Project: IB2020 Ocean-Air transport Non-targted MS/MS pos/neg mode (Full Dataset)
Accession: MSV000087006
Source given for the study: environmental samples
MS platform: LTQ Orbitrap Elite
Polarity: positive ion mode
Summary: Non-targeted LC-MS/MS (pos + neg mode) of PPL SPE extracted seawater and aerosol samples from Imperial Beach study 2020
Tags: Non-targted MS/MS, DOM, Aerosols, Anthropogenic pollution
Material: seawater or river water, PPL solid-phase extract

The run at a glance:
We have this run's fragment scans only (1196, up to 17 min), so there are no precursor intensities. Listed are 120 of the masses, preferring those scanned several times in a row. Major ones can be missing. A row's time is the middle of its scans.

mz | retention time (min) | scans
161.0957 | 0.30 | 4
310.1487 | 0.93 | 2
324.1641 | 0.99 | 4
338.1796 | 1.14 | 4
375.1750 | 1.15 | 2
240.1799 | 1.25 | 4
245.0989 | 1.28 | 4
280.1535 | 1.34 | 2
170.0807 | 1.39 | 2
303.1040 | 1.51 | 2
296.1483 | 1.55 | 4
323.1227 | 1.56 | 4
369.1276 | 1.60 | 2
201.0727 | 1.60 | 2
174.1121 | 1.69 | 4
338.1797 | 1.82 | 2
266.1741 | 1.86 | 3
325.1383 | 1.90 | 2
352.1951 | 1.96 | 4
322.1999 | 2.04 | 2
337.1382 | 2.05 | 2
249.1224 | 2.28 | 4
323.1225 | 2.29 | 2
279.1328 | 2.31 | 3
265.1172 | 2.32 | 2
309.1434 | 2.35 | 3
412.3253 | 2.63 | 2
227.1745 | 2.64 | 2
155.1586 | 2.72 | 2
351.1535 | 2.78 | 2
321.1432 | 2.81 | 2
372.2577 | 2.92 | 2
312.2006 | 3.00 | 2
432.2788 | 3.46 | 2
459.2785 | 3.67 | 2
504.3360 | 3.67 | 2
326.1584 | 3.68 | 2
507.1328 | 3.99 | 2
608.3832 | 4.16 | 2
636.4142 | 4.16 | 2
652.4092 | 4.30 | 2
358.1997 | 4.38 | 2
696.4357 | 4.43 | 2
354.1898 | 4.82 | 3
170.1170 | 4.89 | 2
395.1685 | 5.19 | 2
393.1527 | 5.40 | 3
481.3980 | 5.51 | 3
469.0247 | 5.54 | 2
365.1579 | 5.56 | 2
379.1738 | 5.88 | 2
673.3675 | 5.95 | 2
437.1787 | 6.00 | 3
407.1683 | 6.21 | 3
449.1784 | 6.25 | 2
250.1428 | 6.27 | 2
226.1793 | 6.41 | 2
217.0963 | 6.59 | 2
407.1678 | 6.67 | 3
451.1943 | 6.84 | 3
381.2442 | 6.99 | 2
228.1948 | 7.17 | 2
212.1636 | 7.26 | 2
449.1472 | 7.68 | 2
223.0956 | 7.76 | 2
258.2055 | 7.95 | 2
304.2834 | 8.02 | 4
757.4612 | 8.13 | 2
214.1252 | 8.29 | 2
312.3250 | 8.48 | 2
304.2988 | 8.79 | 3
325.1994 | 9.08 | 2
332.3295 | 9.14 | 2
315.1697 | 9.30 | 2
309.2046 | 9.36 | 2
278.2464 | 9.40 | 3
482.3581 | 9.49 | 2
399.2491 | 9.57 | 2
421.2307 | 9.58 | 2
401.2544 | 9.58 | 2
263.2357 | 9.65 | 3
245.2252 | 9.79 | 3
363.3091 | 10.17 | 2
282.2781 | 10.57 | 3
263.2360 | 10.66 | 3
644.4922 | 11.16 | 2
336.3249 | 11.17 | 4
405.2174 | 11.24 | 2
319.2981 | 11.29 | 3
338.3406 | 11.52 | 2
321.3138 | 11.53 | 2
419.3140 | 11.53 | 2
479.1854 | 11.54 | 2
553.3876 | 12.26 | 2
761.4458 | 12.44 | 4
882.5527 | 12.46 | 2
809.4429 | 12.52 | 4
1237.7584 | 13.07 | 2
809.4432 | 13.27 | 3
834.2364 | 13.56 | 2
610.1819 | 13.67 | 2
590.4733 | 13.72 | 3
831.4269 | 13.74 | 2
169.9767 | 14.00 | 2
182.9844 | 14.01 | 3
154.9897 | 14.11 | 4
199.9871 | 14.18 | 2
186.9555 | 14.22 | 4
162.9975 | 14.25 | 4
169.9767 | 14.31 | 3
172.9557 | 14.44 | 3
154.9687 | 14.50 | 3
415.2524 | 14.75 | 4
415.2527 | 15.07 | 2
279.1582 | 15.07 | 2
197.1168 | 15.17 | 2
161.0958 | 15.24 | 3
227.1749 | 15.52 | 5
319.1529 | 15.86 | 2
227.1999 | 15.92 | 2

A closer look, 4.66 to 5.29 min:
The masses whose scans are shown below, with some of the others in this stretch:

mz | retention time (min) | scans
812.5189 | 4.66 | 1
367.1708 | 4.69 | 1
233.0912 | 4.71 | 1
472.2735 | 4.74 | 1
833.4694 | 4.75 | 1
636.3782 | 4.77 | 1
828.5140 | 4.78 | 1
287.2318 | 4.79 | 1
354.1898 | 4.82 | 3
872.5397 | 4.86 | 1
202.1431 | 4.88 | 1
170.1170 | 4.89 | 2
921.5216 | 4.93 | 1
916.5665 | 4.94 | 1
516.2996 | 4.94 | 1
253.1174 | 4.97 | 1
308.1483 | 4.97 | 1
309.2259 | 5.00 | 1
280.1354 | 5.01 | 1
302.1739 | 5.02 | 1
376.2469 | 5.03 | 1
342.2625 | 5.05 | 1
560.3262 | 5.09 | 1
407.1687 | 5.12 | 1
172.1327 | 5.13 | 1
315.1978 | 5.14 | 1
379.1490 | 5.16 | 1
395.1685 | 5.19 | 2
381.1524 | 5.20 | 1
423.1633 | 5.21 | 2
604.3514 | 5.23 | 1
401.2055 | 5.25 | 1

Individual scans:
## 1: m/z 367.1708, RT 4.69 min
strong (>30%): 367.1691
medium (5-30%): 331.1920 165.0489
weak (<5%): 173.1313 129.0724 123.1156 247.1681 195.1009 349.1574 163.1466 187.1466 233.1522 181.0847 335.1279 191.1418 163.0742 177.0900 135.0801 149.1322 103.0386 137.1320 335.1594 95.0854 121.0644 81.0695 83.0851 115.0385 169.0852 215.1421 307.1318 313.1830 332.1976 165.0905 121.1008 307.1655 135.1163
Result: Neutral losses: HCl to 331.1920. By mass alone: 173.1313 C13H17+, 163.1466 C12H19+, 123.1156 C9H15+, 121.0644 C8H9O+, 115.0385 C5H7O3+, 103.0386 C4H7O3+, 83.0851 C6H11+, 81.0695 C6H9+.

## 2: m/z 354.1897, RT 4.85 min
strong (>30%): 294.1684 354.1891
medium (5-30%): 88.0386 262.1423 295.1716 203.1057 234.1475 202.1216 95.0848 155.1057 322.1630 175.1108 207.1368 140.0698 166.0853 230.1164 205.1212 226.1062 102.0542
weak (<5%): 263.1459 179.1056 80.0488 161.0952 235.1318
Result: Ion C18H28NO6+, likely [M+H]+ of C18H27NO6; structure open.
Assigned peaks: 80.0488 = C5H6N+; 88.0386 = C3H6NO2+; 95.0848 = C7H11+; 102.0542 = C4H8NO2+; 140.0698 = C7H10NO2+; 155.1057 = C9H15O2+; 161.0952 = C11H13O+; 166.0853 = C9H12NO2+; 175.1108 = C12H15O+; 179.1056 = C11H15O2+; 202.1216 = C13H16NO+; 203.1057 = C13H15O2+; 205.1212 = C13H17O2+; 207.1368 = C13H19O2+; 226.1062 = C11H16NO4+; 234.1475 = C14H20NO2+; 235.1318 = C14H19O3+; 262.1423 = C15H20NO3+ loss of C3H8O3; 294.1684 = C16H24NO4+ loss of C2H4O2; 322.1630 = C17H24NO5+ loss of CH4O; 354.1891 = C18H28NO6+ precursor
Candidates for C18H27NO6 [M+H]+, with the chance of each: COC(=O)CC1C(C(C)=CC=CC(C)C(=O)OC)CNC1C(=O)OC (in silico), p=14%; not listed, p=86%

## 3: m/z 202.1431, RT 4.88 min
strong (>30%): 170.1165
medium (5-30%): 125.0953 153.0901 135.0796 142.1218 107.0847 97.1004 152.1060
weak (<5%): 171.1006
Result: Ion C10H20NO3+, likely [M+H]+ of C10H19NO3; structure open. Class: Fatty Acyls.
Assigned peaks: 97.1004 = C7H13+; 107.0847 = C8H11+; 125.0953 = C8H13O+ loss of C2H7NO2; 135.0796 = C9H11O+; 142.1218 = C8H16NO+ loss of C2H4O2; 152.1060 = C9H14NO+; 153.0901 = C9H13O2+; 170.1165 = C9H16NO2+ loss of CH4O; 171.1006 = C9H15O3+ loss of CH5N
Candidates for C10H19NO3 [M+H]+, with the chance of each: methyl 9-amino-9-oxononanoate, COC(=O)CCCCCCCC(N)=O, p=42%; 10-amino-10-oxodecanoic acid, NC(=O)CCCCCCCCC(=O)O, p=3%; 8-amino-3,6-dimethyl-8-oxooctanoic acid, CC(CCC(C)CC(=O)O)CC(N)=O, p=3%; not listed, p=52%

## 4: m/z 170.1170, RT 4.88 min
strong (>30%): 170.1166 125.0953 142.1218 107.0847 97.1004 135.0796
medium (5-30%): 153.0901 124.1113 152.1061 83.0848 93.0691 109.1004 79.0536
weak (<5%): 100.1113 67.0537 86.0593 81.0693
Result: The ion is C9H16NO2+. Possibly formed in the source.
Assigned peaks: 67.0537 = C5H7+; 79.0536 = C6H7+ loss of C3H9NO2; 81.0693 = C6H9+ loss of C3H7NO2; 83.0848 = C6H11+ loss of C3H5NO2; 86.0593 = C4H8NO+ loss of C5H8O; 93.0691 = C7H9+ loss of C2H7NO2; 97.1004 = C7H13+ loss of C2H3NO2; 100.1113 = C6H14N+ loss of C3H2O2; 107.0847 = C8H11+ loss of CH5NO2; 109.1004 = C8H13+ loss of CH3NO2; 124.1113 = C8H14N+ loss of CH2O2; 125.0953 = C8H13O+ loss of CH3NO; 135.0796 = C9H11O+ loss of H2O + NH3; 142.1218 = C8H16NO+ loss of CO; 152.1061 = C9H14NO+ loss of H2O; 153.0901 = C9H13O2+ loss of NH3; 170.1166 = C9H16NO2+ precursor

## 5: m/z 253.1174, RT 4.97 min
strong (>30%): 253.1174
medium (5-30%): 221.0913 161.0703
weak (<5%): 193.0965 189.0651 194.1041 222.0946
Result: Ion C12H17N2O4+, likely [M+H]+ of C12H16N2O4; structure open. Class: Benzene and substituted derivatives.
Assigned peaks: 161.0703 = C9H9N2O+ loss of C3H8O3; 189.0651 = C10H9N2O2+; 193.0965 = C10H13N2O2+ loss of C2H4O2; 194.1041 = C10H14N2O2+•; 221.0913 = C11H13N2O3+ loss of CH4O; 253.1174 = C12H17N2O4+ precursor
Candidates for C12H16N2O4 [M+H]+, with the chance of each: COC(=O)Nc1cc(C)c(NC(=O)OC)cc1C (in silico), p=11%; methyl 3-[5-(3-methoxy-3-oxopropyl)pyrazin-2-yl]propanoate, COC(=O)CCc1cnc(CCC(=O)OC)cn1, p=7%; COC(=O)CCc1cnc(CCC(=O)OC)nc1, p=3%; not listed, p=79%

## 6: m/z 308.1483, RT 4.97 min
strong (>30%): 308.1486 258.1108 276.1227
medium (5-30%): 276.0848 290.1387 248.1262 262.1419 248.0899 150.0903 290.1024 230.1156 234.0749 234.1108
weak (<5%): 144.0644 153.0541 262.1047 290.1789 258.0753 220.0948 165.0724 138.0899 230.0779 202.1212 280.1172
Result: Ion C16H22NO5+, likely [M+H]+ of C16H21NO5; structure open.
Assigned peaks: 138.0899 = C8H12NO+; 144.0644 = C6H10NO3+; 150.0903 = C9H12NO+; 153.0541 = C8H9O3+; 202.1212 = C13H16NO+; 220.0948 = C12H14NO3+ loss of C4H8O2; 230.1156 = C14H16NO2+ loss of C2H6O3; 234.0749 = C12H12NO4+ loss of C4H10O; 234.1108 = C13H16NO3+ loss of C3H6O2; 248.0899 = C13H14NO4+ loss of C3H8O; 248.1262 = C14H18NO3+ loss of C2H4O2; 258.1108 = C15H16NO3+; 262.1047 = C14H16NO4+ loss of C2H6O; 262.1419 = C15H20NO3+ loss of CH2O2; 308.1486 = C16H22NO5+ precursor

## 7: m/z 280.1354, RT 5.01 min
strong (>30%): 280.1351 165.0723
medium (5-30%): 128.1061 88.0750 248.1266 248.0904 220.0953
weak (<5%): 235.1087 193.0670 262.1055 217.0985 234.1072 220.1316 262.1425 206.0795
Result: Likely 2-Methyl-4'-(methylthio)-2-morpholinopropiophenone, CSc1ccc(C(=O)C(C)(C)N2CCOCC2)cc1 (C15H21NO2S, [M+H]+).
Assigned peaks: 88.0750 = C4H10NO+ (piece *N1CCOCC1); 128.1061 = C7H14NO+ (piece *C(C)(C)N1CCOCC1); 165.0723 = C10H13S+; 193.0670 = C11H13OS+ (piece *C(C)(C)C(=O)c1ccc(SC)cc1); 220.1316 = C13H18NO2+ loss of C2H4S; 280.1351 = C15H22NO2S+ precursor
Candidates for C15H21NO2S [M+H]+, with the chance of each: 2-Methyl-4'-(methylthio)-2-morpholinopropiophenone, CSc1ccc(C(=O)C(C)(C)N2CCOCC2)cc1, p=82%; CSc1cccc(C(=O)C(C)(C)N2CCOCC2)c1, p=3%; not listed, p=15%

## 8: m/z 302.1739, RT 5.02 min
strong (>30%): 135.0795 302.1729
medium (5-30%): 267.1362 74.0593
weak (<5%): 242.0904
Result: The ion is C18H24NO3+. Class: Benzene and substituted derivatives.
Assigned peaks: 74.0593 = C3H8NO+; 135.0795 = C9H11O+; 267.1362 = C18H19O2+ loss of H2O + NH3; 302.1729 = C18H24NO3+ precursor

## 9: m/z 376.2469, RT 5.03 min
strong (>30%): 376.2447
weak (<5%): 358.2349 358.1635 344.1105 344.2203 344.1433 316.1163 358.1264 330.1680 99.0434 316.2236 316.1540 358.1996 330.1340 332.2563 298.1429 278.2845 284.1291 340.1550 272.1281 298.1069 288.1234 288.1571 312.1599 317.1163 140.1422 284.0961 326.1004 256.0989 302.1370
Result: The ion is C22H34NO4+.

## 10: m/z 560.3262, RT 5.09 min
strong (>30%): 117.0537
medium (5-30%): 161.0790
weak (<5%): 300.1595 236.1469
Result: Ion C24H50NO13+, likely [M+NH4]+ of C24H46O13; structure open.
Assigned peaks: 117.0537 = C5H9O3+; 161.0790 = C7H13O4+; 236.1469 = C10H22NO5+
Candidates for C24H46O13 [M+NH4]+, with the chance of each: CCOC(=O)CCOCCOCCOCCOCCOCCOCCOCCOCCOCC(=O)OC, p=39%; COC(=O)CCOCCOCCOCCOCCOCCOCCOCCOCCOCCC(=O)OC, p=5%; not listed, p=56%

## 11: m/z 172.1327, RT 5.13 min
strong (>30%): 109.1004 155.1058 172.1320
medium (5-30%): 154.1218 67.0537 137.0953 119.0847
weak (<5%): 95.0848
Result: The ion is C9H18NO2+.
Assigned peaks: 67.0537 = C5H7+; 95.0848 = C7H11+ loss of C2H7NO2; 109.1004 = C8H13+ loss of CH5NO2; 119.0847 = C9H11+ loss of 2 H2O + NH3; 137.0953 = C9H13O+ loss of H2O + NH3; 154.1218 = C9H16NO+ loss of H2O; 155.1058 = C9H15O2+ loss of NH3; 172.1320 = C9H18NO2+ precursor

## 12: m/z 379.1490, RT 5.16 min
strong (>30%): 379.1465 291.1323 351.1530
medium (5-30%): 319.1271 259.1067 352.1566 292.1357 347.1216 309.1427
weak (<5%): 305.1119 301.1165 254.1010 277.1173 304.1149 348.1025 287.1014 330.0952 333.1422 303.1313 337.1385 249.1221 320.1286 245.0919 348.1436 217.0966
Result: Ion formula probably C18H23N2O7+.
Assigned peaks: 249.1221 = C13H17N2O3+; 254.1010 = C12H16NO5+; 259.1067 = C14H15N2O3+; 291.1323 = C15H19N2O4+ loss of C3H4O3; 301.1165 = C16H17N2O4+ loss of C2H6O3; 303.1313 = C16H19N2O4+ loss of C2H4O3; 304.1149 = C16H18NO5+ loss of C2H5NO2; 309.1427 = C15H21N2O5+ loss of C3H2O2; 319.1271 = C16H19N2O5+ loss of C2H4O2; 330.0952 = C17H16NO6+; 333.1422 = C17H21N2O5+ loss of CH2O2; 347.1216 = C17H19N2O6+ loss of CH4O; 351.1530 = C17H23N2O6+ loss of CO; 379.1465 = C18H23N2O7+ precursor

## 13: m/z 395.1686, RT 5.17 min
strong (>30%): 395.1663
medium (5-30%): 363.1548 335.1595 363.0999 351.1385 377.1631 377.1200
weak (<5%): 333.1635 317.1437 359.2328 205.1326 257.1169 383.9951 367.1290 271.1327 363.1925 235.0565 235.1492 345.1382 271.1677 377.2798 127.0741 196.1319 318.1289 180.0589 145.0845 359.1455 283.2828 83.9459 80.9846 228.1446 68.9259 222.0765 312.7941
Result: The ion is C20H27O8+. A better scan would help confirm this.

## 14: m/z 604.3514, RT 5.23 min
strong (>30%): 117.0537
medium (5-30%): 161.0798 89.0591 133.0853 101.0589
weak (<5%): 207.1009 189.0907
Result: Ion C26H54NO14+, likely [M+NH4]+ of C26H50O14; structure open. Class: Carboxylic acids and derivatives.
Assigned peaks: 89.0591 = C4H9O2+; 101.0589 = C5H9O2+; 117.0537 = C5H9O3+; 133.0853 = C6H13O3+; 161.0798 = C7H13O4+; 207.1009 = C12H15O3+
Candidates for C26H50O14 [M+NH4]+, with the chance of each: CCOC(=O)CCOCCOCCOCCOCCOCCOCCOCCOCCOCCOCC(=O)OC, p=46%; COC(=O)CCOCCOCCOCCOCCOCCOCCOCCOCCOCCOCCC(=O)OC, p=14%; not listed, p=40%

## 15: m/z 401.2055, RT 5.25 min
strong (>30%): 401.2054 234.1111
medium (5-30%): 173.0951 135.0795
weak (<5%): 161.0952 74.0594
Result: Ion C22H29N2O5+, likely [M+H]+ of C22H28N2O5; structure open.
Assigned peaks: 74.0594 = C3H8NO+; 135.0795 = C9H11O+; 161.0952 = C11H13O+; 173.0951 = C12H13O+; 234.1111 = C13H16NO3+; 401.2054 = C22H29N2O5+ precursor
Candidates for C22H28N2O5 [M+H]+, with the chance of each: CC(Cc1ccc(OCC2CNC(=O)O2)cc1)NCC(O)COc1ccccc1 (in silico), p=20%; not listed, p=80%

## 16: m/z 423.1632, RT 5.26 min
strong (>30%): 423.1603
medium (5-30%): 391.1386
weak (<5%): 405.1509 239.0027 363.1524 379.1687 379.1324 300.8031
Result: The ion is C21H27O9+. A better scan would help confirm this.

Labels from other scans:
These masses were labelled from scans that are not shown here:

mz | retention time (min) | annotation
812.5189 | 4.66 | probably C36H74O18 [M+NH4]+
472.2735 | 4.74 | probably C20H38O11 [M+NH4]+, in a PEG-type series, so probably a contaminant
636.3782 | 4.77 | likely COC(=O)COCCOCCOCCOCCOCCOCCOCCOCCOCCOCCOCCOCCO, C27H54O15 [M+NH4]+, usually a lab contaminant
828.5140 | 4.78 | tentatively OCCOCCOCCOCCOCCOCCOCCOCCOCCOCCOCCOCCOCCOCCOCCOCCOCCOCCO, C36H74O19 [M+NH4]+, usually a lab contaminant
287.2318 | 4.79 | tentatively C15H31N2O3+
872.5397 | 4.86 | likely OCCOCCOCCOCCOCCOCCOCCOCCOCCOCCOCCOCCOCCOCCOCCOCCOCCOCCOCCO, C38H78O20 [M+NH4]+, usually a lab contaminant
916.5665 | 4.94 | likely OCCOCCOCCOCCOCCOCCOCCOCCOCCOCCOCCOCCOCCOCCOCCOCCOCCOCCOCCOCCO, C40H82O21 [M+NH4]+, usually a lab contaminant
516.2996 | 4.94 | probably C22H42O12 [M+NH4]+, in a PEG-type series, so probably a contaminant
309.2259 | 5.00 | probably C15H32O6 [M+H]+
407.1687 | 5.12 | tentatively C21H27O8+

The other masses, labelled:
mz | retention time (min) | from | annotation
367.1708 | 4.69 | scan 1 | not assigned
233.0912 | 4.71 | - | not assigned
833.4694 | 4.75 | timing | probably [M+Na]+ of the molecule that gives 828.5140 (C36H74O19), usually a lab contaminant
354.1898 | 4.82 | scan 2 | probably C18H27NO6 [M+H]+
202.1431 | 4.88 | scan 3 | probably C10H19NO3 [M+H]+
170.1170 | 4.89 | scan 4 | C9H16NO2+
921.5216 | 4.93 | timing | probably [M+Na]+ of the molecule that gives 916.5665 (C40H82O21), usually a lab contaminant
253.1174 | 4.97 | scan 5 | probably C12H16N2O4 [M+H]+
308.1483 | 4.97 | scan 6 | probably C16H21NO5 [M+H]+
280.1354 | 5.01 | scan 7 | likely 2-Methyl-4'-(methylthio)-2-morpholinopropiophenone, C15H21NO2S [M+H]+, usually a lab contaminant
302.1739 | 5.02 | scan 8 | C18H24NO3+
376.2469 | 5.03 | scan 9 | probably C22H34NO4+
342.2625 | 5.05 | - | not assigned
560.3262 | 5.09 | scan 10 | probably C24H46O13 [M+NH4]+, in a PEG-type series, so probably a contaminant
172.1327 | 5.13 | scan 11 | C9H18NO2+
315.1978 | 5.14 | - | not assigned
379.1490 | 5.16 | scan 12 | tentatively C18H23N2O7+
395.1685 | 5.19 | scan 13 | probably C20H27O8+
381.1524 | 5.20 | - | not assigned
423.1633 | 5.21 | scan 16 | probably C21H27O9+
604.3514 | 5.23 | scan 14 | probably C26H50O14 [M+NH4]+, in a PEG-type series, so probably a contaminant
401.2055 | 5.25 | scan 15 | probably C22H28N2O5 [M+H]+

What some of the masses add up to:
- At 4.78 min, 2 masses probably come from one molecule, tentatively OCCOCCOCCOCCOCCOCCOCCOCCOCCOCCOCCOCCOCCOCCOCCOCCOCCOCCO (C36H74O19), usually a lab contaminant: 828.5140 [M+NH4]+ and 833.4694 [M+Na]+.
- At 4.94 min, 2 masses probably come from one molecule, likely OCCOCCOCCOCCOCCOCCOCCOCCOCCOCCOCCOCCOCCOCCOCCOCCOCCOCCOCCOCCO (C40H82O21), usually a lab contaminant: 916.5665 [M+NH4]+ and 921.5216 [M+Na]+.